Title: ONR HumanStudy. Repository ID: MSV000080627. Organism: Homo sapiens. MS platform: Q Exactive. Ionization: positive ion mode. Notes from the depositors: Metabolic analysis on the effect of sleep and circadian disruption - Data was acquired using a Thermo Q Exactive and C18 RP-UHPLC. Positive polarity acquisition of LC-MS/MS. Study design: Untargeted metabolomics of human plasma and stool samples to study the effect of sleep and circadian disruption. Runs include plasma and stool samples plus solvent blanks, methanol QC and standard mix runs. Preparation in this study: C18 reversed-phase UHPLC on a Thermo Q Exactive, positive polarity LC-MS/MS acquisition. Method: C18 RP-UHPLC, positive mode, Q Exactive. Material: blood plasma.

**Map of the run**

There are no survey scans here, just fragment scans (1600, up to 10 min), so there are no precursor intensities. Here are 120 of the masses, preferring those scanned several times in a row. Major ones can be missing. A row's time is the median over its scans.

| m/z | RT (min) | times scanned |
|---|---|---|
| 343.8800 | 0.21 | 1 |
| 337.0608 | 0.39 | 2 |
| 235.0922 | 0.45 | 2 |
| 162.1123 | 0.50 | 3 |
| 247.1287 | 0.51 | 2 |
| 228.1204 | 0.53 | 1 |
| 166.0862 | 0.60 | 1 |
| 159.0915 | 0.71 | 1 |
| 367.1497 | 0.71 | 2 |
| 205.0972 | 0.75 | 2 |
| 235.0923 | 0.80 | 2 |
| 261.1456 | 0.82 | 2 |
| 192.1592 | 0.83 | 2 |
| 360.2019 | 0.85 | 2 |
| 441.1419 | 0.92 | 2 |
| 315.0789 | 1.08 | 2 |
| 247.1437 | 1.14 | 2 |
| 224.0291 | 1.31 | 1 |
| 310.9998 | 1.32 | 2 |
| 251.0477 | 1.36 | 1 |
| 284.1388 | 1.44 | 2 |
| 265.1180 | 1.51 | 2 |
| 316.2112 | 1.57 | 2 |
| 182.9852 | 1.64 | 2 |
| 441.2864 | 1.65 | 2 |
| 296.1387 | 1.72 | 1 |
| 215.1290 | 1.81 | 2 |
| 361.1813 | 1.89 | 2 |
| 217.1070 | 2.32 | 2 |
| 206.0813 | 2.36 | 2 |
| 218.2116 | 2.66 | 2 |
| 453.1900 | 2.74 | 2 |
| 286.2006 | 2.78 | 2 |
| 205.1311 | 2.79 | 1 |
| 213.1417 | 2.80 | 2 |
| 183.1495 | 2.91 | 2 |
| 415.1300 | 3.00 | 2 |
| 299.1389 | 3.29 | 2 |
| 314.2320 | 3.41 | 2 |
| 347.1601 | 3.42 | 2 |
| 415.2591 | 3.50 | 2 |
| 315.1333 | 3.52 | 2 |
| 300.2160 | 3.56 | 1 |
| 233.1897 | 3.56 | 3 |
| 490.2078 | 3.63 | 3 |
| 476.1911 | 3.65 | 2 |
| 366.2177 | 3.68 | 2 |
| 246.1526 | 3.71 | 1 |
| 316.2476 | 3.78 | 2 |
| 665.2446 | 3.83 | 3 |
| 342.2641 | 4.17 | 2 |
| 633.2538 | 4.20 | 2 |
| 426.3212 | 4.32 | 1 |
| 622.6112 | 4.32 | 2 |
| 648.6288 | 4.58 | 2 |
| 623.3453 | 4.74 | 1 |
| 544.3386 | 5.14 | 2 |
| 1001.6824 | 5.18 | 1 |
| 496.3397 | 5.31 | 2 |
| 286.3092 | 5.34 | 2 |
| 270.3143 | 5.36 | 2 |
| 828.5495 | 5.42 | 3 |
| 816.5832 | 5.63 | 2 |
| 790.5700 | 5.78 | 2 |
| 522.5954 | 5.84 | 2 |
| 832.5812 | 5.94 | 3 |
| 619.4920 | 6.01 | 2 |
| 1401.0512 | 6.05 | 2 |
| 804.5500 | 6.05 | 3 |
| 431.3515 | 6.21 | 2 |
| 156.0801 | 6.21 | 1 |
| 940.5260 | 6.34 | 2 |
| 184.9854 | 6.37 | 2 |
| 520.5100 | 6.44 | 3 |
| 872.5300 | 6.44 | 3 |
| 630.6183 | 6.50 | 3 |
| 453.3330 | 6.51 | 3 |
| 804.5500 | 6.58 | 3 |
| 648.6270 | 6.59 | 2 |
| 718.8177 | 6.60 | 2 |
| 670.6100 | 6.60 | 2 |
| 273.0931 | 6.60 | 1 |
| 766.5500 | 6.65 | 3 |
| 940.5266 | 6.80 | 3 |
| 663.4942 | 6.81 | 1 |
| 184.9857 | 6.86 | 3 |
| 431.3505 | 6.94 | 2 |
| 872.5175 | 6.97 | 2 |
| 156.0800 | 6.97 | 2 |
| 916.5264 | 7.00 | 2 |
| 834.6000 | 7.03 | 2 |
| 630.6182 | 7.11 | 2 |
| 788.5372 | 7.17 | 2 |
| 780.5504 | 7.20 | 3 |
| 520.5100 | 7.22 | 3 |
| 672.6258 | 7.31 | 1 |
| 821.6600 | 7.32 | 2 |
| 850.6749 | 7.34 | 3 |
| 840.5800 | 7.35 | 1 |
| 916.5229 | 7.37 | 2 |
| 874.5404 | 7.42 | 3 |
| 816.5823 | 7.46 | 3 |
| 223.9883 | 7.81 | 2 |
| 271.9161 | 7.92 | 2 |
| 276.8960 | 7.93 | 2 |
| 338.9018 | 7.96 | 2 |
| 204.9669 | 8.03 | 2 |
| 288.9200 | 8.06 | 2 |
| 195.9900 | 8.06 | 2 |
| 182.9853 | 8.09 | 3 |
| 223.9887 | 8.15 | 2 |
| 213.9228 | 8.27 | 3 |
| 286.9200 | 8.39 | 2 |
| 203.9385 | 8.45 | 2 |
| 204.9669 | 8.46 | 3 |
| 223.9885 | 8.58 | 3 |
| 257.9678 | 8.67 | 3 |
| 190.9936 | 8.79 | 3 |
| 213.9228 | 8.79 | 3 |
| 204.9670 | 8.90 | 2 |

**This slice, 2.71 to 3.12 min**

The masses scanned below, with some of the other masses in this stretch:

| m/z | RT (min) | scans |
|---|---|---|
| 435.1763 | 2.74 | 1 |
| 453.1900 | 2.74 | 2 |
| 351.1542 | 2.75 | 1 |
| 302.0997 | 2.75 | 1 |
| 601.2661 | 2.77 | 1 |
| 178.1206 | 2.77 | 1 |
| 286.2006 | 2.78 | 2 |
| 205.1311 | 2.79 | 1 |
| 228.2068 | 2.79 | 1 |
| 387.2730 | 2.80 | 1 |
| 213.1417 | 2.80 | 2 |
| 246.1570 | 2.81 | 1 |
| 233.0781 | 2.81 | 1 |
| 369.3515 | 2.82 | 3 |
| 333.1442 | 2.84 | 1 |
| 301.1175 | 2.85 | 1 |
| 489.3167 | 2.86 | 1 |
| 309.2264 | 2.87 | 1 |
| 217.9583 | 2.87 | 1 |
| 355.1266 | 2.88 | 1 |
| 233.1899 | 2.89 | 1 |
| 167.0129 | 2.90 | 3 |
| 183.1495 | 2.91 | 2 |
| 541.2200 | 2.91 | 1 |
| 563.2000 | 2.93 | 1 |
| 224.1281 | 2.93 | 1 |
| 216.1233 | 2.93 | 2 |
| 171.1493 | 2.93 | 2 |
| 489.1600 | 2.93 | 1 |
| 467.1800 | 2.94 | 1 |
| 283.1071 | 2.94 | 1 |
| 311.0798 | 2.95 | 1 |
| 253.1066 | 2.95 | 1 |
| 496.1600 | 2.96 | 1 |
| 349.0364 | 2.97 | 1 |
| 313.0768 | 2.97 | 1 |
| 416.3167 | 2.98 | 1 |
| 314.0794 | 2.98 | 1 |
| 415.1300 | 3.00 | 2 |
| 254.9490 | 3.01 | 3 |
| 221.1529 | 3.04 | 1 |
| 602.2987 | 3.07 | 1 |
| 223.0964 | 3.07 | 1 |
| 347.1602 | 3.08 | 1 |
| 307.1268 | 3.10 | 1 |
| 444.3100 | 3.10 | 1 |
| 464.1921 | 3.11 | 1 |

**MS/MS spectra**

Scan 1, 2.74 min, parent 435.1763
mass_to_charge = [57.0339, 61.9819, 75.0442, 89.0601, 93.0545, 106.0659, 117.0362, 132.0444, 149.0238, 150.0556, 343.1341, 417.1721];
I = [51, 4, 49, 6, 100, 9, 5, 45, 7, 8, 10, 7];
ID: Best ion formula, uncertain: C21H27N2O8+.
Candidates for C21H26N2O8 [M+H]+, with the chance of each:
- O=C(Nc1ccc(Cc2ccc(NC(=O)OCC(O)CO)cc2)cc1)OCC(O)CO (in silico) 18%
- something else 82%
Fragment ions:
- 150.0556: C8H8NO2+
- 149.0238: C8H5O3+
- 132.0444: C8H6NO+
- 106.0659: C7H8N+
- 93.0545: C3H9O3+
- 89.0601: C4H9O2+
- 75.0442: C3H7O2+
- 57.0339: C3H5O+

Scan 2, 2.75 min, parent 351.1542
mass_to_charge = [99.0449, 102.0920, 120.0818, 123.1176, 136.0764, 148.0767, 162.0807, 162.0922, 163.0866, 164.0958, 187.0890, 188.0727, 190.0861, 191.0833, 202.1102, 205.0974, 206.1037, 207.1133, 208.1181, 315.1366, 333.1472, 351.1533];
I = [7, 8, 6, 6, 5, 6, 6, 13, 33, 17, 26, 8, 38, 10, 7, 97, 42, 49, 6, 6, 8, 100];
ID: Best ion formula, uncertain: C17H23N2O6+. This spectrum alone may not be enough to confirm it.
Fragment ions:
- 351.1533: C17H23N2O6+ precursor
- 207.1133: C11H15N2O2+
- 206.1037: C11H14N2O2+•
- 205.0974: C11H13N2O2+
- 190.0861: C11H12NO2+
- 163.0866: C9H11N2O+
- 162.0922: C10H12NO+
- 136.0764: C8H10NO+
- 123.1176: C9H15+
- 102.0920: C5H12NO+
- 99.0449: C5H7O2+

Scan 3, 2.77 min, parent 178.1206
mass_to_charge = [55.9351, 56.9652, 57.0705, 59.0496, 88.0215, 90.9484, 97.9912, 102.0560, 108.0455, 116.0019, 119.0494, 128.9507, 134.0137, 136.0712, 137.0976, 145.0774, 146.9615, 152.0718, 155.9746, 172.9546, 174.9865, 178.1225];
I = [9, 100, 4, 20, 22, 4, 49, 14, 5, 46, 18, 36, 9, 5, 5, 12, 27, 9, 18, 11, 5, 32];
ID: Best ion formula, uncertain: C9H17NNaO+. Another ion of the same compound would help confirm this. Some main peaks are unassigned, so the spectrum may be mixed.

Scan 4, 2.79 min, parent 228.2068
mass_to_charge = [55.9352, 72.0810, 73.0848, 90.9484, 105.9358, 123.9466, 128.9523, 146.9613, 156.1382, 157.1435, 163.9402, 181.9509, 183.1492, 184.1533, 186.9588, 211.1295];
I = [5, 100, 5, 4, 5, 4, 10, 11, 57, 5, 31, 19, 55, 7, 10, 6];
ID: Best ion formula, uncertain: C12H26N3O+. This scan alone may not settle the call.
Fragment ions:
- 183.1492: C10H19N2O+
- 156.1382: C9H18NO+
- 72.0810: C4H10N+

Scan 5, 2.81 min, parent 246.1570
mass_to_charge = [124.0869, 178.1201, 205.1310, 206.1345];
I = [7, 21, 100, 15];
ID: Best ion formula, uncertain: C12H21N3NaO+. Another ion of the same compound would help confirm this.
Fragment ions:
- 205.1310: C10H18N2NaO+
- 178.1201: C9H17NNaO+
- 124.0869: C6H10N3+

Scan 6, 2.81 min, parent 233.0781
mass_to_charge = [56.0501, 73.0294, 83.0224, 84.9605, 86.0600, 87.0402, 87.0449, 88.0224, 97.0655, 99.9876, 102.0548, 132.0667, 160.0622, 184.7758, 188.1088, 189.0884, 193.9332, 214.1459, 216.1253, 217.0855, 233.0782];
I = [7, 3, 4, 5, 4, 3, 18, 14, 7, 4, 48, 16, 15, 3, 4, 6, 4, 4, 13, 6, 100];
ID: The ion is C11H14NaO4+. Another ion of the same compound would help confirm this.

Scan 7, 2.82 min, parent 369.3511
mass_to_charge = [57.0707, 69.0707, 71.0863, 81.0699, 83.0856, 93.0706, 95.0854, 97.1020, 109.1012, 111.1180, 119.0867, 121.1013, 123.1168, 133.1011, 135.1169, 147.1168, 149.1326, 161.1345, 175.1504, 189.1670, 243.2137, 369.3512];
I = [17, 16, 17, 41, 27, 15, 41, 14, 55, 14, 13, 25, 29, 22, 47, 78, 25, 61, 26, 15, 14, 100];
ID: Fragments with one fitting formula: 149.1326 C11H17+, 147.1168 C11H15+, 135.1169 C10H15+, 133.1011 C10H13+, 123.1168 C9H15+, 121.1013 C9H13+, 109.1012 C8H13+, 97.1020 C7H13+, 95.0854 C7H11+, 93.0706 C7H9+, 83.0856 C6H11+, 81.0699 C6H9+, 71.0863 C5H11+, 69.0707 C5H9+, 57.0707 C4H9+.

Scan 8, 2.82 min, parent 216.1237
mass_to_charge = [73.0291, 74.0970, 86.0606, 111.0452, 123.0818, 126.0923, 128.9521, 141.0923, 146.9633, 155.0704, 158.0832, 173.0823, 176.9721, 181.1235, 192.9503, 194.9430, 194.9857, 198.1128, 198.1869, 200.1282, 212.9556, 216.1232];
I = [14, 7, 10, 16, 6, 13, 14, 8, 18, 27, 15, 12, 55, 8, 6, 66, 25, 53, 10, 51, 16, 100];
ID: Best ion formula, uncertain: C10H18NO4+. This scan alone may not settle the call.

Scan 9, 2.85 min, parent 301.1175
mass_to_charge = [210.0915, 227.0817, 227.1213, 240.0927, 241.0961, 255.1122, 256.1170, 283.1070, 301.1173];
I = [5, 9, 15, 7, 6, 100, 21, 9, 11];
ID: C16H17N2O4+; most likely C16H16N2O4 as [M+H]+. No structure assigned. This scan alone may not settle the call.
Fragment ions:
- 301.1173: C16H17N2O4+ precursor
- 283.1070: C16H15N2O3+
- 255.1122: C15H15N2O2+
- 241.0961: C14H13N2O2+
- 227.0817: C13H11N2O2+
- 210.0915: C14H12NO+

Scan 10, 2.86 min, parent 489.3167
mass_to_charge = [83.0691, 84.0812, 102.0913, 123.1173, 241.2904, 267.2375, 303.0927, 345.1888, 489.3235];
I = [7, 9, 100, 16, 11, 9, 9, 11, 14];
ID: Fragments with one fitting formula: 123.1173 C9H15+, 84.0812 C5H10N+.

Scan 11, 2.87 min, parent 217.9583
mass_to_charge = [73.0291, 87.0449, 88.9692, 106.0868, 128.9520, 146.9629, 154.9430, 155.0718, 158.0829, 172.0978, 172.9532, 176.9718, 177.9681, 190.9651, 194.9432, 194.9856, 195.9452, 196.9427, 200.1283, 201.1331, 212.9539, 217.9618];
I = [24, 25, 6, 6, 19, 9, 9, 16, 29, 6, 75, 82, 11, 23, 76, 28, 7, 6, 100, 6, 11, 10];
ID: Likely inorganic or metal-containing ion.

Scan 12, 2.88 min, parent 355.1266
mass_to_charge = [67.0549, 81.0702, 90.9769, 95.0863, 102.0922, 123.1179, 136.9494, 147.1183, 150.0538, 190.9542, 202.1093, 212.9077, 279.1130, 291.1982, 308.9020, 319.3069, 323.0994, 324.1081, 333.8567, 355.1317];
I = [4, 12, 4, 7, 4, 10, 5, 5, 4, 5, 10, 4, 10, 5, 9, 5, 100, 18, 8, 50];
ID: Best ion formula, uncertain: C17H20N2NaO5+.
Fragment ions:
- 324.1081: C16H17N2NaO4+•
- 323.0994: C16H16N2NaO4+
- 279.1130: C17H15N2O2+
- 102.0922: C5H12NO+
- 95.0863: C7H11+
- 81.0702: C6H9+
- 67.0549: C5H7+

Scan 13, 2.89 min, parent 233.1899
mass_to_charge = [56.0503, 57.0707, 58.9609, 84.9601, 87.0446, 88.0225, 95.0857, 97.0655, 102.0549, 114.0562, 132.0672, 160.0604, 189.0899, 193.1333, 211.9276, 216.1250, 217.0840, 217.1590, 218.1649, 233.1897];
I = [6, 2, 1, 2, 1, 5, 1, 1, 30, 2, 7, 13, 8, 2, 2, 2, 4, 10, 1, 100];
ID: Best ion formula, uncertain: C16H25O+. This spectrum alone may not be enough to confirm it.

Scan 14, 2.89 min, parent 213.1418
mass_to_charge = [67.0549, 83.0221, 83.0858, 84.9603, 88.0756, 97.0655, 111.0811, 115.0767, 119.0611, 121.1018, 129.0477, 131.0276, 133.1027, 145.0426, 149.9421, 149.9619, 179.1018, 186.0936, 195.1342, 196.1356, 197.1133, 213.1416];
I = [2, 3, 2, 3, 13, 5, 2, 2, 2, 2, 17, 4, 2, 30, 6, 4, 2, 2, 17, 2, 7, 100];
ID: Fragments with one fitting formula: 121.1018 C9H13+, 83.0858 C6H11+, 67.0549 C5H7+.

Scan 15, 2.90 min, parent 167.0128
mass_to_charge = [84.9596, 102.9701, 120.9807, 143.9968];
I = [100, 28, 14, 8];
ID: Likely inorganic or metal-containing ion.

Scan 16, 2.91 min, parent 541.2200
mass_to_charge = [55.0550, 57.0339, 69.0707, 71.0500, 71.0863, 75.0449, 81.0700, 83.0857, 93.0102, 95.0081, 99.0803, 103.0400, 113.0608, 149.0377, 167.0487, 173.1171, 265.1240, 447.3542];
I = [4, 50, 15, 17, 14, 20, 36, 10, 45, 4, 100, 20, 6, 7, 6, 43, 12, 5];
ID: Fragments with one fitting formula: 83.0857 C6H11+, 81.0700 C6H9+, 75.0449 C3H7O2+, 71.0863 C5H11+, 71.0500 C4H7O+, 69.0707 C5H9+, 57.0339 C3H5O+.

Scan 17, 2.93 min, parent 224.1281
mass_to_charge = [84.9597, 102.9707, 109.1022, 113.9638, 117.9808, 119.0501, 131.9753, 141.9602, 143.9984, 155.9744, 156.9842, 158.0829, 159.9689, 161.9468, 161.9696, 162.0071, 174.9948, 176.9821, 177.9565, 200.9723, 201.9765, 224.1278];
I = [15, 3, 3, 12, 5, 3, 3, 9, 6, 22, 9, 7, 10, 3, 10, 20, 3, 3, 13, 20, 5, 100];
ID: Unassigned.

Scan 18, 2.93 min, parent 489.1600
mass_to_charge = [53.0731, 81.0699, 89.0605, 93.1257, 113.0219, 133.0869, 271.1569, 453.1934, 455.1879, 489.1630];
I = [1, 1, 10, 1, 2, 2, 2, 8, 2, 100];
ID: Fragments with one fitting formula: 133.0869 C6H13O3+, 89.0605 C4H9O2+, 81.0699 C6H9+. Possible markers: 133.0869 (polyethylene glycol unit), 89.0605 (polyethylene glycol unit).

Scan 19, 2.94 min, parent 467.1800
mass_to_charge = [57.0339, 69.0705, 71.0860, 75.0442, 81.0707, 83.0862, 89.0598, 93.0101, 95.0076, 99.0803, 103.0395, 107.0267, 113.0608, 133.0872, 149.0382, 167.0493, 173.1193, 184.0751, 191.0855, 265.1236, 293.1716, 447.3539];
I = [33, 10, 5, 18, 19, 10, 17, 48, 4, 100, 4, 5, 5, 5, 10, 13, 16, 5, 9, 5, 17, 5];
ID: Fragments with one fitting formula: 89.0598 C4H9O2+, 83.0862 C6H11+, 81.0707 C6H9+, 75.0442 C3H7O2+, 69.0705 C5H9+, 57.0339 C3H5O+. Possible markers: 89.0598 (polyethylene glycol unit).

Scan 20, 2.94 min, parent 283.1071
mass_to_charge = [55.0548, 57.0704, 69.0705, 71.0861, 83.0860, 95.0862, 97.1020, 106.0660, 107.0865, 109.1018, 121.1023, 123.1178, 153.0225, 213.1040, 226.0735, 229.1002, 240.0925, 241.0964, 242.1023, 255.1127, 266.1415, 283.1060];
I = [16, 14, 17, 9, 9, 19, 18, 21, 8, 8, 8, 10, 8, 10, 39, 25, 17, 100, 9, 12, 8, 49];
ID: Best ion formula, uncertain: C16H15N2O3+. Another ion of the same compound would help confirm this.
Fragment ions:
- 283.1060: C16H15N2O3+ precursor
- 255.1127: C15H15N2O2+
- 241.0964: C14H13N2O2+
- 226.0735: C13H10N2O2+•
- 107.0865: C8H11+
- 106.0660: C7H8N+
- 69.0705: C5H9+
- 57.0704: C4H9+
- 55.0548: C4H7+

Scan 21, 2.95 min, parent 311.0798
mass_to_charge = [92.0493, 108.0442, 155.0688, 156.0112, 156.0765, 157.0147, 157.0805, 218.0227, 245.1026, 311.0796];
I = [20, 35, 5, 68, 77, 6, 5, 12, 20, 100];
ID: Sulfadimethoxine, C12H14N4O4S, [M+H]+, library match (level 2). SMILES COc1cc(NS(=O)(=O)c2ccc(N)cc2)nc(OC)n1 Ambiguous: Sulfadoxine (COc1ncnc(NS(=O)(=O)c2ccc(N)cc2)c1OC) fits too. (Benzene and substituted derivatives).
Fragment ions:
- 311.0796: C12H15N4O4S+ precursor
- 245.1026: C12H13N4O2+
- 218.0227: C6H8N3O4S+
- 156.0765: C6H10N3O2+
- 156.0112: C6H6NO2S+
- 108.0442: C6H6NO+
- 92.0493: C6H6N+

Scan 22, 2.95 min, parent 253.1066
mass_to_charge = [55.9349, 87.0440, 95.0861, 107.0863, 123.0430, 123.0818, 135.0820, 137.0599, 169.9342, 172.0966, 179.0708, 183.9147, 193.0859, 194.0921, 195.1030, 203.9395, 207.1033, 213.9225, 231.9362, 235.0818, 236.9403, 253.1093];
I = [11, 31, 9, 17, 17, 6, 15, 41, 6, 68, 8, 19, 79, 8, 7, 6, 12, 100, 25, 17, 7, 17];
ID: Best ion formula, uncertain: C13H17O5+.

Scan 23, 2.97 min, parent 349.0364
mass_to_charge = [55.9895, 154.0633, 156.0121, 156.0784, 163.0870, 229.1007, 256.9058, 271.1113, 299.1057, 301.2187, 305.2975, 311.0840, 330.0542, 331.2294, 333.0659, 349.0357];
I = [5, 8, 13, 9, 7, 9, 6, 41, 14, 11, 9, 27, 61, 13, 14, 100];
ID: Appears at about the same time as scan 21, and together they fit one molecule, C12H14N4O4S, as [M+H]+ there and [M+K]+ here. The ion is then C12H14KN4O4S+.

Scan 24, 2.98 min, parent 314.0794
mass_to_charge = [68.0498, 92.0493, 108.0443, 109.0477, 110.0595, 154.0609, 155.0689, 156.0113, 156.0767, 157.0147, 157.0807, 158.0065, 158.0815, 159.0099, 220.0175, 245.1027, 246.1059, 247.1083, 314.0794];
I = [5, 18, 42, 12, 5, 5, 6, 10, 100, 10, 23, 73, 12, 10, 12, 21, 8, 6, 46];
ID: Fragments with one fitting formula: 158.0815 C7H12NO3+, 92.0493 C6H6N+, 68.0498 C4H6N+. Ranked ion formulas (unconfirmed): C12H16N3O5S+, score 0.10.

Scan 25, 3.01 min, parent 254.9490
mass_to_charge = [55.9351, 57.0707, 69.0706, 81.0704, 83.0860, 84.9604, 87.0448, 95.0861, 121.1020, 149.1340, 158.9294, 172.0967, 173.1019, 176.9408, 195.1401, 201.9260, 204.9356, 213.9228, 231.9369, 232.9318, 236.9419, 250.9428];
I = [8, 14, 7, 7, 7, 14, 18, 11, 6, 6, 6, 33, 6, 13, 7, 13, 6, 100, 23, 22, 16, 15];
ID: Likely inorganic or metal-containing ion. This scan alone may not settle the call.

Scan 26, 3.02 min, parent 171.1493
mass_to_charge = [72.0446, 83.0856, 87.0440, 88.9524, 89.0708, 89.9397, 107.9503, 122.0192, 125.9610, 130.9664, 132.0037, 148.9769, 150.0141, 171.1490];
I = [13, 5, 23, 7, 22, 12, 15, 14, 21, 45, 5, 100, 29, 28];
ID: Best ion formula, uncertain: C9H19N2O+. Some main peaks are unassigned, so the spectrum may be mixed.

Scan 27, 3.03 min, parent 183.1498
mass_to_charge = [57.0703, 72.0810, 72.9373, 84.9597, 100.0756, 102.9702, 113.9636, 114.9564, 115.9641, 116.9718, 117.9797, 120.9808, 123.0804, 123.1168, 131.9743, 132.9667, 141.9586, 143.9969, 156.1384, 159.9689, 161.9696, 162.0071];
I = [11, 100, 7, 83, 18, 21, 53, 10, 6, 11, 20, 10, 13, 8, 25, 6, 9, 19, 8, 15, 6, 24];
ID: C10H19N2O+; most likely C10H18N2O as [M+H]+. No structure assigned. Some main peaks are unassigned, so the spectrum may be mixed.

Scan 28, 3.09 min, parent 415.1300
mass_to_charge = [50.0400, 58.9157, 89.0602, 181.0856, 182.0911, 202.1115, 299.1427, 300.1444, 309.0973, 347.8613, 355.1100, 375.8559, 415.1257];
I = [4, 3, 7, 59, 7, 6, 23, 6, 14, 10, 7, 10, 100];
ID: Losses from the precursor: C2H4O2 to 355.1100. Fragments with one fitting formula: 89.0602 C4H9O2+.

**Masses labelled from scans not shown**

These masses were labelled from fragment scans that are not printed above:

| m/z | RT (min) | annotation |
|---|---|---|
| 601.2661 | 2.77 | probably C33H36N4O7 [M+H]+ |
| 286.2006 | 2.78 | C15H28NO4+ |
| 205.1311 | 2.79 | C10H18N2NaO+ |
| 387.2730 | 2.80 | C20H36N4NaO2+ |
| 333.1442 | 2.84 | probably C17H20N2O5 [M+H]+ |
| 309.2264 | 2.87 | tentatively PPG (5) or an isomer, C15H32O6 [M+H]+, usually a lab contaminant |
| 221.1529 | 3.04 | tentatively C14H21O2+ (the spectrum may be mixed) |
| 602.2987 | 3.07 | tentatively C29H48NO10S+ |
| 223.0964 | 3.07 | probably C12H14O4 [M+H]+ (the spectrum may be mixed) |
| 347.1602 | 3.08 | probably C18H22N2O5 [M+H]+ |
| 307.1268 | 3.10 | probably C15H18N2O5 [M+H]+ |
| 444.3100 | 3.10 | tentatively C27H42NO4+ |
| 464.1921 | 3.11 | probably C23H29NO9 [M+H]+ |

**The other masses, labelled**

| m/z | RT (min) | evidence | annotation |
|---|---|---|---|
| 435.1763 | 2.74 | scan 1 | tentatively C21H27N2O8+ |
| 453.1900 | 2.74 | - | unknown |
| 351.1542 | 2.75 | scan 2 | tentatively C17H23N2O6+ |
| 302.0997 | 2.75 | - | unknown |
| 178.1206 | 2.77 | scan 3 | tentatively C9H17NNaO+ (the spectrum may be mixed) |
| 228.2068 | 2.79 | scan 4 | tentatively C12H26N3O+ |
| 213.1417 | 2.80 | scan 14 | unknown |
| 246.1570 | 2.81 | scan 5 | tentatively C12H21N3NaO+ |
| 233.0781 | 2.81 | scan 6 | probably C11H14NaO4+ |
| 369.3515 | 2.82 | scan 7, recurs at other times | unknown (perhaps background, or a peak's tail) |
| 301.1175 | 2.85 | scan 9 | probably C16H16N2O4 [M+H]+ |
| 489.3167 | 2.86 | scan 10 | unknown |
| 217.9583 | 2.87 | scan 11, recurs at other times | probably an inorganic or metal-containing ion (perhaps background, or a peak's tail) |
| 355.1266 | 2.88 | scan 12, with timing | probably [M+Na]+ of the molecule that gives 333.1442 (C17H20N2O5) |
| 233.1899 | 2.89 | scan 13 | tentatively C16H25O+ |
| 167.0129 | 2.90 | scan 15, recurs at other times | probably an inorganic or metal-containing ion (perhaps background, or a peak's tail) |
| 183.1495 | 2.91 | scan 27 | probably C10H18N2O [M+H]+ (the spectrum may be mixed) |
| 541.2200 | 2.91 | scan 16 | unknown |
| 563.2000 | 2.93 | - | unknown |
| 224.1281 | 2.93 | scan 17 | unknown |
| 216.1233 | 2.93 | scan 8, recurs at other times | tentatively C10H18NO4+ (perhaps background, or a peak's tail) |
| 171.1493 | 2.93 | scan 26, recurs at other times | tentatively C9H19N2O+ (the spectrum may be mixed) (perhaps background, or a peak's tail) |
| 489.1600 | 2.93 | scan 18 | unknown |
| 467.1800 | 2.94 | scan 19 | unknown |
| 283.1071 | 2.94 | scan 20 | tentatively C16H15N2O3+ |
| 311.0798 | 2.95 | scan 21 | putatively Sulfadimethoxine or an isomer, C12H14N4O4S [M+H]+, often an added standard |
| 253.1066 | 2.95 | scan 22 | tentatively C13H17O5+ |
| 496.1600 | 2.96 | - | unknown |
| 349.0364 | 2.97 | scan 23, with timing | probably [M+K]+ of the molecule that gives 311.0798 (putatively Sulfadimethoxine or an isomer), often an added standard |
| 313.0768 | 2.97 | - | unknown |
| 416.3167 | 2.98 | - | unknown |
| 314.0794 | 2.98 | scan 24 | unknown |
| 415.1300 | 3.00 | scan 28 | unknown |
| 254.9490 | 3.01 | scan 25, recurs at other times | probably an inorganic or metal-containing ion (perhaps background, or a peak's tail) |

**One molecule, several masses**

- At 2.84 min, 2 masses probably come from one molecule, C17H20N2O5: 333.1442 [M+H]+ and 355.1266 [M+Na]+.
- At 2.95 min, 2 masses probably come from one molecule, putatively Sulfadimethoxine or an isomer (C12H14N4O4S), often an added standard: 311.0798 [M+H]+ and 349.0364 [M+K]+.